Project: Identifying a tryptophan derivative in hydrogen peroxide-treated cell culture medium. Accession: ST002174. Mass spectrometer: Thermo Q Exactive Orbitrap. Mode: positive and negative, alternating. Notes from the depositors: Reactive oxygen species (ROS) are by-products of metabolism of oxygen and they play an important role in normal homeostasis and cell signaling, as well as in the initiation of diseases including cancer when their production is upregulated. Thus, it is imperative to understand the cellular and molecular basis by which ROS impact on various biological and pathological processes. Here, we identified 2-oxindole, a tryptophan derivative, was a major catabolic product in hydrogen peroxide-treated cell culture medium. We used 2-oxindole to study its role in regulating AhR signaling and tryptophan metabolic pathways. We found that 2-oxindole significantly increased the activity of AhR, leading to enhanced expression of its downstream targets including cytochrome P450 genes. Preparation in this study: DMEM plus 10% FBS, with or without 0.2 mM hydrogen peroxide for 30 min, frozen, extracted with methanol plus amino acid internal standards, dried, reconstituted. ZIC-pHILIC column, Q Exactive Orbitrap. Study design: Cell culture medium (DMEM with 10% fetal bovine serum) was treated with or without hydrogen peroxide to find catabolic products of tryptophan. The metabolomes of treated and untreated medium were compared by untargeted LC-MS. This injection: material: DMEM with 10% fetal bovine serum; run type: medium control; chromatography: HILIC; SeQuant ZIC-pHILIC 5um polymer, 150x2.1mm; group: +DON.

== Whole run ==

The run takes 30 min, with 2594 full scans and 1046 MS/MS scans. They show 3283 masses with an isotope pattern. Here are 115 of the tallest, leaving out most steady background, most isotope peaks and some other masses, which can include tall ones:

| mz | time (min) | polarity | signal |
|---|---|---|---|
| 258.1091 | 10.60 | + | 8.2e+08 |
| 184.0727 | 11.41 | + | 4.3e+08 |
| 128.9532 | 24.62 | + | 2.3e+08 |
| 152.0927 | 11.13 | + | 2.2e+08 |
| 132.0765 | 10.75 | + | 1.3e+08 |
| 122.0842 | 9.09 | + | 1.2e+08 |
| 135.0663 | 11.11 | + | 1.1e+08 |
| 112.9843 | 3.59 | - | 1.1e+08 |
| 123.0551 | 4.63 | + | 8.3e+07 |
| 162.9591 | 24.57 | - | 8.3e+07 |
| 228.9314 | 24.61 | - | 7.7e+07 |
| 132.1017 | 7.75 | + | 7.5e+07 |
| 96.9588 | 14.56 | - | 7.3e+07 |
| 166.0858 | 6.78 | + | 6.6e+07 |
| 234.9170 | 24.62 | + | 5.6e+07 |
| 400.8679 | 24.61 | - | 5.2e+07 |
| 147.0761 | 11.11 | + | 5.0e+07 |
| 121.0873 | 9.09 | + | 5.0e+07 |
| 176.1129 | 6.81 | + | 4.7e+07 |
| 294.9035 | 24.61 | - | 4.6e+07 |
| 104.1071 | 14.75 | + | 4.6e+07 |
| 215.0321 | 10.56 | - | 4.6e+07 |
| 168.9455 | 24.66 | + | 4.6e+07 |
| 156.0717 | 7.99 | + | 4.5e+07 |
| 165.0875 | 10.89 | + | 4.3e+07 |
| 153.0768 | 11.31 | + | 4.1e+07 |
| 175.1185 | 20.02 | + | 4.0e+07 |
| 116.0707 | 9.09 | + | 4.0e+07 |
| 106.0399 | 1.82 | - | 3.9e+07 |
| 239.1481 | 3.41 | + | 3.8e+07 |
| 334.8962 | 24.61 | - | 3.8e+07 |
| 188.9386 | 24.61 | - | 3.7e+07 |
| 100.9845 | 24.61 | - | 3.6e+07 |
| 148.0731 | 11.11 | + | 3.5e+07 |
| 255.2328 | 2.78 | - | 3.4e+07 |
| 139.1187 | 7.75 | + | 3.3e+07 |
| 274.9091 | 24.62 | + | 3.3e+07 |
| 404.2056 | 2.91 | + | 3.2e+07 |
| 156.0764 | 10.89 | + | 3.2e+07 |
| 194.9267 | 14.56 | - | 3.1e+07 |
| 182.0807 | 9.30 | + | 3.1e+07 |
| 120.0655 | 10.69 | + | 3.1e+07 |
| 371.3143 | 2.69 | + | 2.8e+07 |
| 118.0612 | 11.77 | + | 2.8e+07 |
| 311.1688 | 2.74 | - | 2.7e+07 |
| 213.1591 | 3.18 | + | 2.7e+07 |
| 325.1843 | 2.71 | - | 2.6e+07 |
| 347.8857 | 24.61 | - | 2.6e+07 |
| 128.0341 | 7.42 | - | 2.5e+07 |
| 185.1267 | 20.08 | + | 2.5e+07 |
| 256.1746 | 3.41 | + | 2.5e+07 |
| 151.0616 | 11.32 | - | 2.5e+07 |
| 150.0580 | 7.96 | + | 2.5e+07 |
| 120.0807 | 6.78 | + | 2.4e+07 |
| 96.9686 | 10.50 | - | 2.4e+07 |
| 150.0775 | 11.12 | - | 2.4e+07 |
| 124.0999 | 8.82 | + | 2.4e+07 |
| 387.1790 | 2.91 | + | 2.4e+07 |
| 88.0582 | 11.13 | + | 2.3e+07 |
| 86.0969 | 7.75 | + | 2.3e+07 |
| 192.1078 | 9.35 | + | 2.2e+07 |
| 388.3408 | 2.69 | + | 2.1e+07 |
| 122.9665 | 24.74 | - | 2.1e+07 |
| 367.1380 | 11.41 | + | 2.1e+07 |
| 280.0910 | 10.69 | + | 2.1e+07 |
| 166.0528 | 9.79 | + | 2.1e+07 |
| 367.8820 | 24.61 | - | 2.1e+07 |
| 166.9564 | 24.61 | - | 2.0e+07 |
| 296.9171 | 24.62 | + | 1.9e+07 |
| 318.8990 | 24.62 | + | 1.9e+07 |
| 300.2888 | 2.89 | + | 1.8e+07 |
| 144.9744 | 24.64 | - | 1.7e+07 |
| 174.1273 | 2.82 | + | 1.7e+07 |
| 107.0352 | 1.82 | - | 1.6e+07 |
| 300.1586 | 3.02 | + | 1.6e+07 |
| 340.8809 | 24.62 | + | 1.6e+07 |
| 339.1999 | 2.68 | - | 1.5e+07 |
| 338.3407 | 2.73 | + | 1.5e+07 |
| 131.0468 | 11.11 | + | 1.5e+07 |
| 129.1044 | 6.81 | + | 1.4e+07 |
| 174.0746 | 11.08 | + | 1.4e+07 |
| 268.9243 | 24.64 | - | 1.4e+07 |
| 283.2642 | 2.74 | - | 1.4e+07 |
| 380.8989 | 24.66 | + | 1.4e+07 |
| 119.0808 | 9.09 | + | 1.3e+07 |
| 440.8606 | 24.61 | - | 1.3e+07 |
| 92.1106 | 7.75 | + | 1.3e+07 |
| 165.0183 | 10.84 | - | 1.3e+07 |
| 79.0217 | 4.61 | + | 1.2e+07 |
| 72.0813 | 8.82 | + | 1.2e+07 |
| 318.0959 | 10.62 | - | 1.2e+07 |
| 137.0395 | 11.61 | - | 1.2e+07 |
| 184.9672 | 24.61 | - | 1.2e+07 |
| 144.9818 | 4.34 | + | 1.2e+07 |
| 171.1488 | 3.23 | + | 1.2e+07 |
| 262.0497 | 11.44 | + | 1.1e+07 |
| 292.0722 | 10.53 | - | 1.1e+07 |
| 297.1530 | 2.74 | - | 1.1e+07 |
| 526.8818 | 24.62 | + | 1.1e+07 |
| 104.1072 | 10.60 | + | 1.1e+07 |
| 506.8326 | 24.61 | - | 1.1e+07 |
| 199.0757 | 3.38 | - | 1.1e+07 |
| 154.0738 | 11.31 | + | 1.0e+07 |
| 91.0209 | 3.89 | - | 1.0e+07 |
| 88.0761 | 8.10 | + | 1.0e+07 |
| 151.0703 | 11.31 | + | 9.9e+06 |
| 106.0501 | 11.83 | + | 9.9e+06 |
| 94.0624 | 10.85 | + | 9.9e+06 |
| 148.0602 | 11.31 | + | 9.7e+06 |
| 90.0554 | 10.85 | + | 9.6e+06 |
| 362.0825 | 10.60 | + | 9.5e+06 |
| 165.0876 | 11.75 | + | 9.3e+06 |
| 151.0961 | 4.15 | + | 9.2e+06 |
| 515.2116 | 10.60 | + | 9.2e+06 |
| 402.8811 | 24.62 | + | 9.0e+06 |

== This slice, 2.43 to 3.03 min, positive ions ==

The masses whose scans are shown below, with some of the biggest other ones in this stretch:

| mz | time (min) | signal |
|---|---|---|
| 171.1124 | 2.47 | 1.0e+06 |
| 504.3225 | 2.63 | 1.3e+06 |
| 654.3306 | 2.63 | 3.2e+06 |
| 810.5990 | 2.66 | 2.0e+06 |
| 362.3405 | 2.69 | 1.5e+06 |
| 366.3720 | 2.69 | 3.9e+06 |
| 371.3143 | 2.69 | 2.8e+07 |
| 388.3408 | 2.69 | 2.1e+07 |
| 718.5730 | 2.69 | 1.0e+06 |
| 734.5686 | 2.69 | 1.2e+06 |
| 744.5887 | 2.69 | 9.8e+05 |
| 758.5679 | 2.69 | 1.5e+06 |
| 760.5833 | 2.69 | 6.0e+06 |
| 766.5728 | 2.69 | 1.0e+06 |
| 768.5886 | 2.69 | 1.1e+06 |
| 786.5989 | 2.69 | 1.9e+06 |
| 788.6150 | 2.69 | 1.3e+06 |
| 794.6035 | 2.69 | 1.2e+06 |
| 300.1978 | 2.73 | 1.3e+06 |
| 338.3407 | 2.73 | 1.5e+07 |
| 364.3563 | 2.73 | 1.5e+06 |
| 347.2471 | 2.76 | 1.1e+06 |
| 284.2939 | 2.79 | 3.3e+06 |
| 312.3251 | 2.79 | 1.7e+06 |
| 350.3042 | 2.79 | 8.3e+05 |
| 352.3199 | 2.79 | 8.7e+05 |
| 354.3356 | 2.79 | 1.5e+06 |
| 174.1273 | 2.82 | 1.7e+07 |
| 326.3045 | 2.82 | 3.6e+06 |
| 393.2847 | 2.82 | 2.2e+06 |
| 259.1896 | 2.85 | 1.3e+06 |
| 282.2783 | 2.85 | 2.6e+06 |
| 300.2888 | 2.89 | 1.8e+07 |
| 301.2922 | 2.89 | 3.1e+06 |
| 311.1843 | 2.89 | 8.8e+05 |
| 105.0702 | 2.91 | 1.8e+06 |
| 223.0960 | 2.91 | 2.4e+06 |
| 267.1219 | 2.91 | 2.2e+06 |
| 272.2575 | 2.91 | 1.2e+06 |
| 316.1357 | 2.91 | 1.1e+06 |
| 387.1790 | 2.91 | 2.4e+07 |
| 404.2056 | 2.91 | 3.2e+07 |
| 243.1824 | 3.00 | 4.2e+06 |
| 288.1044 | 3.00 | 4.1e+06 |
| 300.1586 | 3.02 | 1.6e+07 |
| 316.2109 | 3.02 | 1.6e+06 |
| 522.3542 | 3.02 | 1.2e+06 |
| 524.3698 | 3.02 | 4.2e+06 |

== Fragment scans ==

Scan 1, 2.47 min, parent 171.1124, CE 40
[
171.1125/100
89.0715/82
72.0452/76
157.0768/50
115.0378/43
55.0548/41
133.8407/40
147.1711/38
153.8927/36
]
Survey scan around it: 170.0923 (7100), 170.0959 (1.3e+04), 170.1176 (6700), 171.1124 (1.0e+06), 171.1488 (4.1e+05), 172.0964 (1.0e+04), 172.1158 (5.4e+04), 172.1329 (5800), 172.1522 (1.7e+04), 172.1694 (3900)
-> Ion formula probably C8H15N2O2+.

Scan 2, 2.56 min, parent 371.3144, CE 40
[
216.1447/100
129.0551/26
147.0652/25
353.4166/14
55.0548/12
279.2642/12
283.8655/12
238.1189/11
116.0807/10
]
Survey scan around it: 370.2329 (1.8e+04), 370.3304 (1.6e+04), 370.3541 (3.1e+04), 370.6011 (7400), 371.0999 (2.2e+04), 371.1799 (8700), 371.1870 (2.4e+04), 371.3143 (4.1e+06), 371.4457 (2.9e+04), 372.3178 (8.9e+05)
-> Composition C22H43O4+; not identified further. A better scan would help confirm this. Much of the strong signal is not assigned to this ion.

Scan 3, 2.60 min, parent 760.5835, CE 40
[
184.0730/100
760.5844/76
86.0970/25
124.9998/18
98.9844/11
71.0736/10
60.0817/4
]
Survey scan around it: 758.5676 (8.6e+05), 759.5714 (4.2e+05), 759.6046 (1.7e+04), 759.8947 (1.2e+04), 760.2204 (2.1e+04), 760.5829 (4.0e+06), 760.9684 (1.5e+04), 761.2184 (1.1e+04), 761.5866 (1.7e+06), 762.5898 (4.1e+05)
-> Fragments are those of a phosphatidylcholine. Mass fits PC 34:1, C42H82NO8P, as [M+H]+.
Assigned peaks:
  60.0817 C3H10N+
  86.0970 C5H12N+
  98.9844 H4O4P+
  124.9998 C2H6O4P+
  184.0730 C5H15NO4P+
  760.5844 C42H83NO8P+ precursor

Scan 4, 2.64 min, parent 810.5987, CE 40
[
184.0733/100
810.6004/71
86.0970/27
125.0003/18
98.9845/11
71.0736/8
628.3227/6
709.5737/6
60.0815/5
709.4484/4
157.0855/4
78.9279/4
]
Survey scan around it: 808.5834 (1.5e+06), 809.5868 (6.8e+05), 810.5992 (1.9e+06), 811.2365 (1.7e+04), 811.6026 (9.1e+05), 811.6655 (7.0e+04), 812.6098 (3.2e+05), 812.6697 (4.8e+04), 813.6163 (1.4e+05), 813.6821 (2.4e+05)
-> phosphatidylcholine; PC 38:4; C46H84NO8P; [M+H]+. Sum composition; the individual chains are not resolved.
Assigned peaks:
  60.0815 C3H10N+
  86.0970 C5H12N+
  98.9845 H4O4P+
  125.0003 C2H6O4P+
  157.0855 C8H13O3+
  184.0733 C5H15NO4P+
  810.6004 C46H85NO8P+ precursor

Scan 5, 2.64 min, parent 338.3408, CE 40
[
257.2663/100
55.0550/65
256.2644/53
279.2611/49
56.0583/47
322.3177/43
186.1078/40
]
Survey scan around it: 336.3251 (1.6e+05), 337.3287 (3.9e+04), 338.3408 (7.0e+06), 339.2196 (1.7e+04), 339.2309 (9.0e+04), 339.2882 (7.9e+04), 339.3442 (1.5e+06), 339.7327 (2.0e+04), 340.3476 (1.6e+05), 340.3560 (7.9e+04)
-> Ion formula probably C22H44NO+. A better scan would help confirm this. Much of the strong signal is not assigned to this ion.

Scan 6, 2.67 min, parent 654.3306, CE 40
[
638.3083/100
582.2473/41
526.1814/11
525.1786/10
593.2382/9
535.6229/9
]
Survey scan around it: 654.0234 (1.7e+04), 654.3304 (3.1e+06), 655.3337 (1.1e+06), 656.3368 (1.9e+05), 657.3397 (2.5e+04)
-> Ion formula probably C33H54NO8P2+. A better scan would help confirm this.

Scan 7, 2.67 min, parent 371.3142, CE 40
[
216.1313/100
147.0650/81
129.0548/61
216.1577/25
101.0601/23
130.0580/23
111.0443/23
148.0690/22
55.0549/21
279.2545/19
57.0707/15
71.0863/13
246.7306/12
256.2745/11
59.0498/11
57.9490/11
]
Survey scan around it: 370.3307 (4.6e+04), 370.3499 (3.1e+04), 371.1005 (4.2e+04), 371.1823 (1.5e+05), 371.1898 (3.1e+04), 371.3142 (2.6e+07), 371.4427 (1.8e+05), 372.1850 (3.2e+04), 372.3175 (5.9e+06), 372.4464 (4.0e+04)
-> Ion formula probably C22H43O4+.
Assigned peaks:
  55.0549 C4H7+
  57.0707 C4H9+
  59.0498 C3H7O+
  71.0863 C5H11+
  101.0601 C5H9O2+
  111.0443 C6H7O2+
  129.0548 C6H9O3+
  147.0650 C6H11O4+

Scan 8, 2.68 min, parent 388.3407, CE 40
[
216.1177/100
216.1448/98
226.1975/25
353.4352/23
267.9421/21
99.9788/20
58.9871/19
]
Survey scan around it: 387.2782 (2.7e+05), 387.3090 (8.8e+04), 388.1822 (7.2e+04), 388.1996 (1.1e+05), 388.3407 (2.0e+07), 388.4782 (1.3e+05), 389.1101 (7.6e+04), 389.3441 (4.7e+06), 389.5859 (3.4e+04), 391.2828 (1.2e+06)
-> Ion formula probably C22H46NO4+. This ion alone may not settle the call. Much of the strong signal is not assigned to this ion.

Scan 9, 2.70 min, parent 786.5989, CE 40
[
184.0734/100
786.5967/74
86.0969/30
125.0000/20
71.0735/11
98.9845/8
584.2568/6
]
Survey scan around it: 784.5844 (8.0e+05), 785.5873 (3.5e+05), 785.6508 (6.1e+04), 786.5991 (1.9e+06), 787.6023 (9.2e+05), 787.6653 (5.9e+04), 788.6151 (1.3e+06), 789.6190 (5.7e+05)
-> Fragments are those of a phosphatidylcholine. Mass fits PC 36:2, C44H84NO8P, as [M+H]+.
Assigned peaks:
  86.0969 C5H12N+
  98.9845 H4O4P+
  125.0000 C2H6O4P+
  184.0734 C5H15NO4P+
  786.5967 C44H85NO8P+ precursor

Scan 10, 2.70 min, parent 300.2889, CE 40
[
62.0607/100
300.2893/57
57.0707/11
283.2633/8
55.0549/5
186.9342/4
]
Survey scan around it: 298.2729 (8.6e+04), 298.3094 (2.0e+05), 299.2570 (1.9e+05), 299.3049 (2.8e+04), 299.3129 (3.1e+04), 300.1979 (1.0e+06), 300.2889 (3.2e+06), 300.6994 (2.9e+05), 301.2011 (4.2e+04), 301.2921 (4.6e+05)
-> N-acylethanolamine; NAE 16:0; C18H37NO2; [M+H]+. The spectrum gives chain length, not branching or attachment site.
Assigned peaks:
  55.0549 C4H7+
  57.0707 C4H9+
  62.0607 C2H8NO+
  283.2633 C18H35O2+ loss of NH3
  300.2893 C18H38NO2+ precursor

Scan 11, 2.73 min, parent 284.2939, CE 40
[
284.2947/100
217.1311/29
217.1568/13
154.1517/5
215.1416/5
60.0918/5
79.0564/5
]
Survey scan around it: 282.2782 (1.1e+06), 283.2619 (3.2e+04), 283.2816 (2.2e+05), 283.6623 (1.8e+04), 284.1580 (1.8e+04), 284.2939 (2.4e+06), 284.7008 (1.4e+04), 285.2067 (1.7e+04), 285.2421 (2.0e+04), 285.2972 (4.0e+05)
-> Ion formula probably C18H38NO+.

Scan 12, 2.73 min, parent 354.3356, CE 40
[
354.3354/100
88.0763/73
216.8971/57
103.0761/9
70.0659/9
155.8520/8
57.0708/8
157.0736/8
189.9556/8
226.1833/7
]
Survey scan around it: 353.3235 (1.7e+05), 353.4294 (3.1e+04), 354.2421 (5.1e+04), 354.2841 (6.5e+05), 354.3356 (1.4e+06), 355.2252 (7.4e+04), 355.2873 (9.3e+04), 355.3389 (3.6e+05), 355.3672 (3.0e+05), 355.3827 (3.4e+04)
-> No confident match or formula.

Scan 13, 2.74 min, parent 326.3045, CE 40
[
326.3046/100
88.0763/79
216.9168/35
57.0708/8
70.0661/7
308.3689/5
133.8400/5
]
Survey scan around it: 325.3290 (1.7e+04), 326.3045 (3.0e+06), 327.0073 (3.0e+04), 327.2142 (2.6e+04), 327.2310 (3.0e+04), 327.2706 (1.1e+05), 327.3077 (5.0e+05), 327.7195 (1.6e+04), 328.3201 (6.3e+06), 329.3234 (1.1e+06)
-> Composition C20H40NO2+; not identified further.
Assigned peaks:
  57.0708 C4H9+
  70.0661 C4H8N+
  88.0763 C4H10NO+
  326.3046 C20H40NO2+ precursor
Candidates for C20H39NO2 [M+H]+, with the chance of each:
  1-morpholin-4-ylhexadecan-1-one, CCCCCCCCCCCCCCCC(=O)N1CCOCC1: 14%
  none of these: 86%

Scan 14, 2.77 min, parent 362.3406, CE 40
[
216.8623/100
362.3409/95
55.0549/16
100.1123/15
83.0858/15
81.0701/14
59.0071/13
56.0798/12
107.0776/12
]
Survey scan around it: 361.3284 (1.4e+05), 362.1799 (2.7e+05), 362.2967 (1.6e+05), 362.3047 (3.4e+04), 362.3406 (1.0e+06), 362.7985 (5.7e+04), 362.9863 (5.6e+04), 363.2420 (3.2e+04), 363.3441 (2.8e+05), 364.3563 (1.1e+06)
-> Likely formula C24H43NO ([M+H]+, ion C24H44NO+).

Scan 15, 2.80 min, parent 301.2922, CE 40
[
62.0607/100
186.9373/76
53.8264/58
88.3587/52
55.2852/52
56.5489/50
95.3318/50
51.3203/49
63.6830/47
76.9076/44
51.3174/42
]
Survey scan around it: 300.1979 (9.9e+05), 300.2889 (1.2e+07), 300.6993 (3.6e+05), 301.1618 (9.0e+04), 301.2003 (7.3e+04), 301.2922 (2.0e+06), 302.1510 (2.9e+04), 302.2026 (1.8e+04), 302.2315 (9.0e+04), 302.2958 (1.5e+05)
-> Composition C18H38NO2+; not identified further. What was isolated is the M+1 isotope of that ion.

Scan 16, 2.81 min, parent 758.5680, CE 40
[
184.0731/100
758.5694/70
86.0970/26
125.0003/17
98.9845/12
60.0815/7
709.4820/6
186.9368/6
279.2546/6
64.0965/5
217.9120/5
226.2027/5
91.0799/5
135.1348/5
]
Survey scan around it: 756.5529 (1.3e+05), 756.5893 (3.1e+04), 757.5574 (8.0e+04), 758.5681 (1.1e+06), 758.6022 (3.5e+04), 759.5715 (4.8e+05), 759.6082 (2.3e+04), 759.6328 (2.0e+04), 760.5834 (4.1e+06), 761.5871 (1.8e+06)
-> PC 34:2, C42H80NO8P, [M+H]+; phosphatidylcholine by its class-specific fragments. Sum composition; the individual chains are not resolved.
Assigned peaks:
  60.0815 C3H10N+
  86.0970 C5H12N+
  98.9845 H4O4P+
  125.0003 C2H6O4P+
  184.0731 C5H15NO4P+
  758.5694 C42H81NO8P+ precursor

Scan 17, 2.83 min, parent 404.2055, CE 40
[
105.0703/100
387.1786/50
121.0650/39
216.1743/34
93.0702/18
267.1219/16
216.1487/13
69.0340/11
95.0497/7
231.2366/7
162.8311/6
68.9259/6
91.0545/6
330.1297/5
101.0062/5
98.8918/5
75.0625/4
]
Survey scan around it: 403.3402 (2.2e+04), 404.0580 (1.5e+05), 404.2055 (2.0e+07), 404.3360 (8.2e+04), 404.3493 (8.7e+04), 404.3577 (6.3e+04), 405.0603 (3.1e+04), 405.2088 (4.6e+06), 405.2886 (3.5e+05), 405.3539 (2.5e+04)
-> Likely formula C22H26O6 ([M+NH4]+, ion C22H30NO6+).
Assigned peaks:
  69.0340 C4H5O+
  91.0545 C7H7+
  93.0702 C7H9+
  95.0497 C6H7O+
  105.0703 C8H9+
  121.0650 C8H9O+
Candidates for C22H26O6 [M+NH4]+, with the chance of each:
  Cc1ccc(C2OC3COC(c4ccc(C)cc4)OC3C(C(O)CO)O2)cc1: 47%
  Cc1cccc(C2OC3COC(c4cccc(C)c4)OC3C(C(O)CO)O2)c1: 6%
  Cc1ccccc1C1OC2COC(c3ccccc3C)OC2C(C(O)CO)O1: 5%
  Cc1ccc(C2OCC(C3OC(c4ccc(C)cc4)OC3C(O)CO)O2)cc1: 4%
  none of these: 38%

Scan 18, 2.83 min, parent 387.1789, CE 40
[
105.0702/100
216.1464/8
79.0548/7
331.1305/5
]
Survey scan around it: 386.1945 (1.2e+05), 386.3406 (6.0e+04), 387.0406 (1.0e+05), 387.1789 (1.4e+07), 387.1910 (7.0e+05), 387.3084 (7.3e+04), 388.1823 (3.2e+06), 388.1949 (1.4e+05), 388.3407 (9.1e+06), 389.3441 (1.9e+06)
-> Elutes with scan 17, and together they fit one molecule, C22H26O6, as [M+NH4]+ there and [M+H]+ here. The ion is then C22H27O6+.
Assigned peaks:
  79.0548 C6H7+
  105.0702 C8H9+
Candidates for C22H26O6 [M+H]+, with the chance of each:
  Cc1ccc(C2OC3COC(c4ccc(C)cc4)OC3C(C(O)CO)O2)cc1: 51%
  Cc1ccc(C2OCC(C3OC(c4ccc(C)cc4)OC3C(O)CO)O2)cc1: 5%
  Cc1ccc(C2OCC(C(O)C(O)C3COC(c4ccc(C)cc4)O3)O2)cc1: 4%
  none of these: 40%

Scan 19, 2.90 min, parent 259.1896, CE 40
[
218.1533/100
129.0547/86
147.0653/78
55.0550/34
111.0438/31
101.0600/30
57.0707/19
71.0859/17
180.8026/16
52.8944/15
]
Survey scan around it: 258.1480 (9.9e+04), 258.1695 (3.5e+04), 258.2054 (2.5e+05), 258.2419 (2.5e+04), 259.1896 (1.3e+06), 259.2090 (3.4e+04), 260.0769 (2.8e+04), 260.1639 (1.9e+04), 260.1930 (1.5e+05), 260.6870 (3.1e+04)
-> Likely formula C14H26O4 ([M+H]+, ion C14H27O4+). Class: Fatty Acyls.
Assigned peaks:
  55.0550 C4H7+
  57.0707 C4H9+
  71.0859 C5H11+
  101.0600 C5H9O2+
  111.0438 C6H7O2+
  129.0547 C6H9O3+
  147.0653 C6H11O4+
Candidates for C14H26O4 [M+H]+, with the chance of each:
  Mono(2-ethylhexyl) adipate, CCCCC(CC)COC(=O)CCCCC(=O)O: 25%
  6-octan-3-yloxy-6-oxohexanoic acid, CCCCCC(CC)OC(=O)CCCCC(=O)O: 6%
  none of these: 69%

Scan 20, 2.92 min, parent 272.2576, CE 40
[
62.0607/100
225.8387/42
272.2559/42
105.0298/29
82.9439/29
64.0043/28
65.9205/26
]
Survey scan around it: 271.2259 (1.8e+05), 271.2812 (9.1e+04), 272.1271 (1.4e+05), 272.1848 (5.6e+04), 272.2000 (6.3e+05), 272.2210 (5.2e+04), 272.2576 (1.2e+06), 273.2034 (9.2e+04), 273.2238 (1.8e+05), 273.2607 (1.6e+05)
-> Fragments are those of a N-acylethanolamine. Mass fits NAE 14:0, C16H33NO2, as [M+H]+. Branching and the place of the chain on the backbone are not determined.
Assigned peaks:
  62.0607 C2H8NO+

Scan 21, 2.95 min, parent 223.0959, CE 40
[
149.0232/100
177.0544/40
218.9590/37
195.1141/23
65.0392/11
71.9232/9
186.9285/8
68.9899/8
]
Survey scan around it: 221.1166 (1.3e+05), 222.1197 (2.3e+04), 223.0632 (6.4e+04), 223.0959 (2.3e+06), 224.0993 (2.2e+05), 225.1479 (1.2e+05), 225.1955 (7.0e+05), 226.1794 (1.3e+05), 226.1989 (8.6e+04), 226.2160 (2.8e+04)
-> [M+H]+ of C12H14O4; best candidate, uncertain: Diethyl phthalate, CCOC(=O)c1ccccc1C(=O)OCC. Class: Benzene and substituted derivatives.
Assigned peaks:
  65.0392 C5H5+
  149.0232 C8H5O3+ loss of C4H10O
  177.0544 C10H9O3+ loss of C2H6O
Candidates for C12H14O4 [M+H]+, with the chance of each:
  Diethyl phthalate, CCOC(=O)c1ccccc1C(=O)OCC: 62%
  Monobutyl phthalate, CCCCOC(=O)c1ccccc1C(=O)O: 4%
  none of these: 34%

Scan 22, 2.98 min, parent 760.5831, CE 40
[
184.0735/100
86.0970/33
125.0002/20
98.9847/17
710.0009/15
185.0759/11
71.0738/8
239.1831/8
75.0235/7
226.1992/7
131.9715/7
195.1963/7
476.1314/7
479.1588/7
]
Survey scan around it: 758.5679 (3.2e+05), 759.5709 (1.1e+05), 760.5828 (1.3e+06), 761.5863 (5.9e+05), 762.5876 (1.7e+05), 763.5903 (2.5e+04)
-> [M+H]+ of PC 34:1, C42H82NO8P (rule-based lipid annotation).
Assigned peaks:
  86.0970 C5H12N+
  98.9847 H4O4P+
  125.0002 C2H6O4P+
  184.0735 C5H15NO4P+

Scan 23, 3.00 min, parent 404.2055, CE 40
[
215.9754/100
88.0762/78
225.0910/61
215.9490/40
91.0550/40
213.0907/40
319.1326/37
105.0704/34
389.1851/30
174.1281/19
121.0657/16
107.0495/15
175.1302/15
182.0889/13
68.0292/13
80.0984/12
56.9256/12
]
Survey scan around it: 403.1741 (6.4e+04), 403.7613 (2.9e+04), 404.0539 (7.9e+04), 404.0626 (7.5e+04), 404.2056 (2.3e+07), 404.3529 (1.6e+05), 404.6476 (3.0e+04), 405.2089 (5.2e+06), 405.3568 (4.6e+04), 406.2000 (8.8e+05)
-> Composition C22H30NO6+; not identified further. This ion alone may not settle the call.
Assigned peaks:
  91.0550 C7H7+
  105.0704 C8H9+
  107.0495 C7H7O+
  121.0657 C8H9O+
  174.1281 C12H16N+
  213.0907 C14H13O2+
  225.0910 C15H13O2+
  389.1851 C21H27NO6+•

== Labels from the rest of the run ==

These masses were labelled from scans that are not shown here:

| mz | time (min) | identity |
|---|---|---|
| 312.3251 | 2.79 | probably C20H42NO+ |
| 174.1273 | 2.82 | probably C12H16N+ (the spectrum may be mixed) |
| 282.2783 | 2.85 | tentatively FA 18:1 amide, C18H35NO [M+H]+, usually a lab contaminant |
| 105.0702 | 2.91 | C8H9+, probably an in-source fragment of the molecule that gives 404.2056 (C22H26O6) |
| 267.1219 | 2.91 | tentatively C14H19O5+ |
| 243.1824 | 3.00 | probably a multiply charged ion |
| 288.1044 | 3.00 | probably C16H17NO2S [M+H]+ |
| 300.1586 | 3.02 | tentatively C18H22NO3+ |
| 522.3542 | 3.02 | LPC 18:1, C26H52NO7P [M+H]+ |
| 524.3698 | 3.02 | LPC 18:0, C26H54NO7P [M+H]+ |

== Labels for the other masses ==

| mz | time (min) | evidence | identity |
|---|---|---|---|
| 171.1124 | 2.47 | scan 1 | tentatively C8H15N2O2+ |
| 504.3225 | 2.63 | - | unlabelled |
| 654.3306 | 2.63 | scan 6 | tentatively C33H54NO8P2+ |
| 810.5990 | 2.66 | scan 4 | PC 38:4, C46H84NO8P [M+H]+ |
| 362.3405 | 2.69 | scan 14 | probably C24H43NO [M+H]+ |
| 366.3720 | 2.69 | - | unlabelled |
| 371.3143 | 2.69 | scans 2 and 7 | probably C22H43O4+ (the spectrum may be mixed) |
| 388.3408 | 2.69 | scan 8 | tentatively C22H46NO4+ (the spectrum may be mixed) |
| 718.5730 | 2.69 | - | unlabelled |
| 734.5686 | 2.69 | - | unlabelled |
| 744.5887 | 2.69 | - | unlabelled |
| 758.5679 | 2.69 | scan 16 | PC 34:2, C42H80NO8P [M+H]+ |
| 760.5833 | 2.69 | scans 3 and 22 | PC 34:1, C42H82NO8P [M+H]+ |
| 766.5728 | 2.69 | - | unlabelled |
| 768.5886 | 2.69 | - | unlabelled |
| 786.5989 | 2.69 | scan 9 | PC 36:2, C44H84NO8P [M+H]+ |
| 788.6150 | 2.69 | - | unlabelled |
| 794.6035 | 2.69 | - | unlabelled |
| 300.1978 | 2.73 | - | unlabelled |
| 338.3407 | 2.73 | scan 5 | tentatively C22H44NO+ (the spectrum may be mixed) |
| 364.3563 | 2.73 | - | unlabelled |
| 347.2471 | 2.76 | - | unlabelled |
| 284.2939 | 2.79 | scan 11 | tentatively C18H38NO+ |
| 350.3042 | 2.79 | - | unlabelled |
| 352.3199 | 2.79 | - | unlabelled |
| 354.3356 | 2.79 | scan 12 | unlabelled |
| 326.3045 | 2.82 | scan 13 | C20H40NO2+ |
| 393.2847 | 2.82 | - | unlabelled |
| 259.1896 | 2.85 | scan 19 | probably C14H26O4 [M+H]+ |
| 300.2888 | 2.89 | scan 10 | NAE 16:0, C18H37NO2 [M+H]+ |
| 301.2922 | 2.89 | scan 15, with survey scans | probably an isotope peak of 300.2888 |
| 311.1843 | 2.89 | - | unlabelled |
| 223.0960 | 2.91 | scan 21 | tentatively Diethyl phthalate, C12H14O4 [M+H]+, usually a lab contaminant |
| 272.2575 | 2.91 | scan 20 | NAE 14:0, C16H33NO2 [M+H]+ |
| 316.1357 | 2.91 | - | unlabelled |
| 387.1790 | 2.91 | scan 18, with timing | probably [M+H]+ of the molecule that gives 404.2056 (C22H26O6) |
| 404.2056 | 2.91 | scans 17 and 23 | probably C22H26O6 [M+NH4]+ |
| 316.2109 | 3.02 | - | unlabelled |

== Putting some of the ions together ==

- At 2.91 min, 3 masses probably come from one molecule, C22H26O6: 404.2056 [M+NH4]+, 387.1790 [M+H]+ and 105.0702 fragment.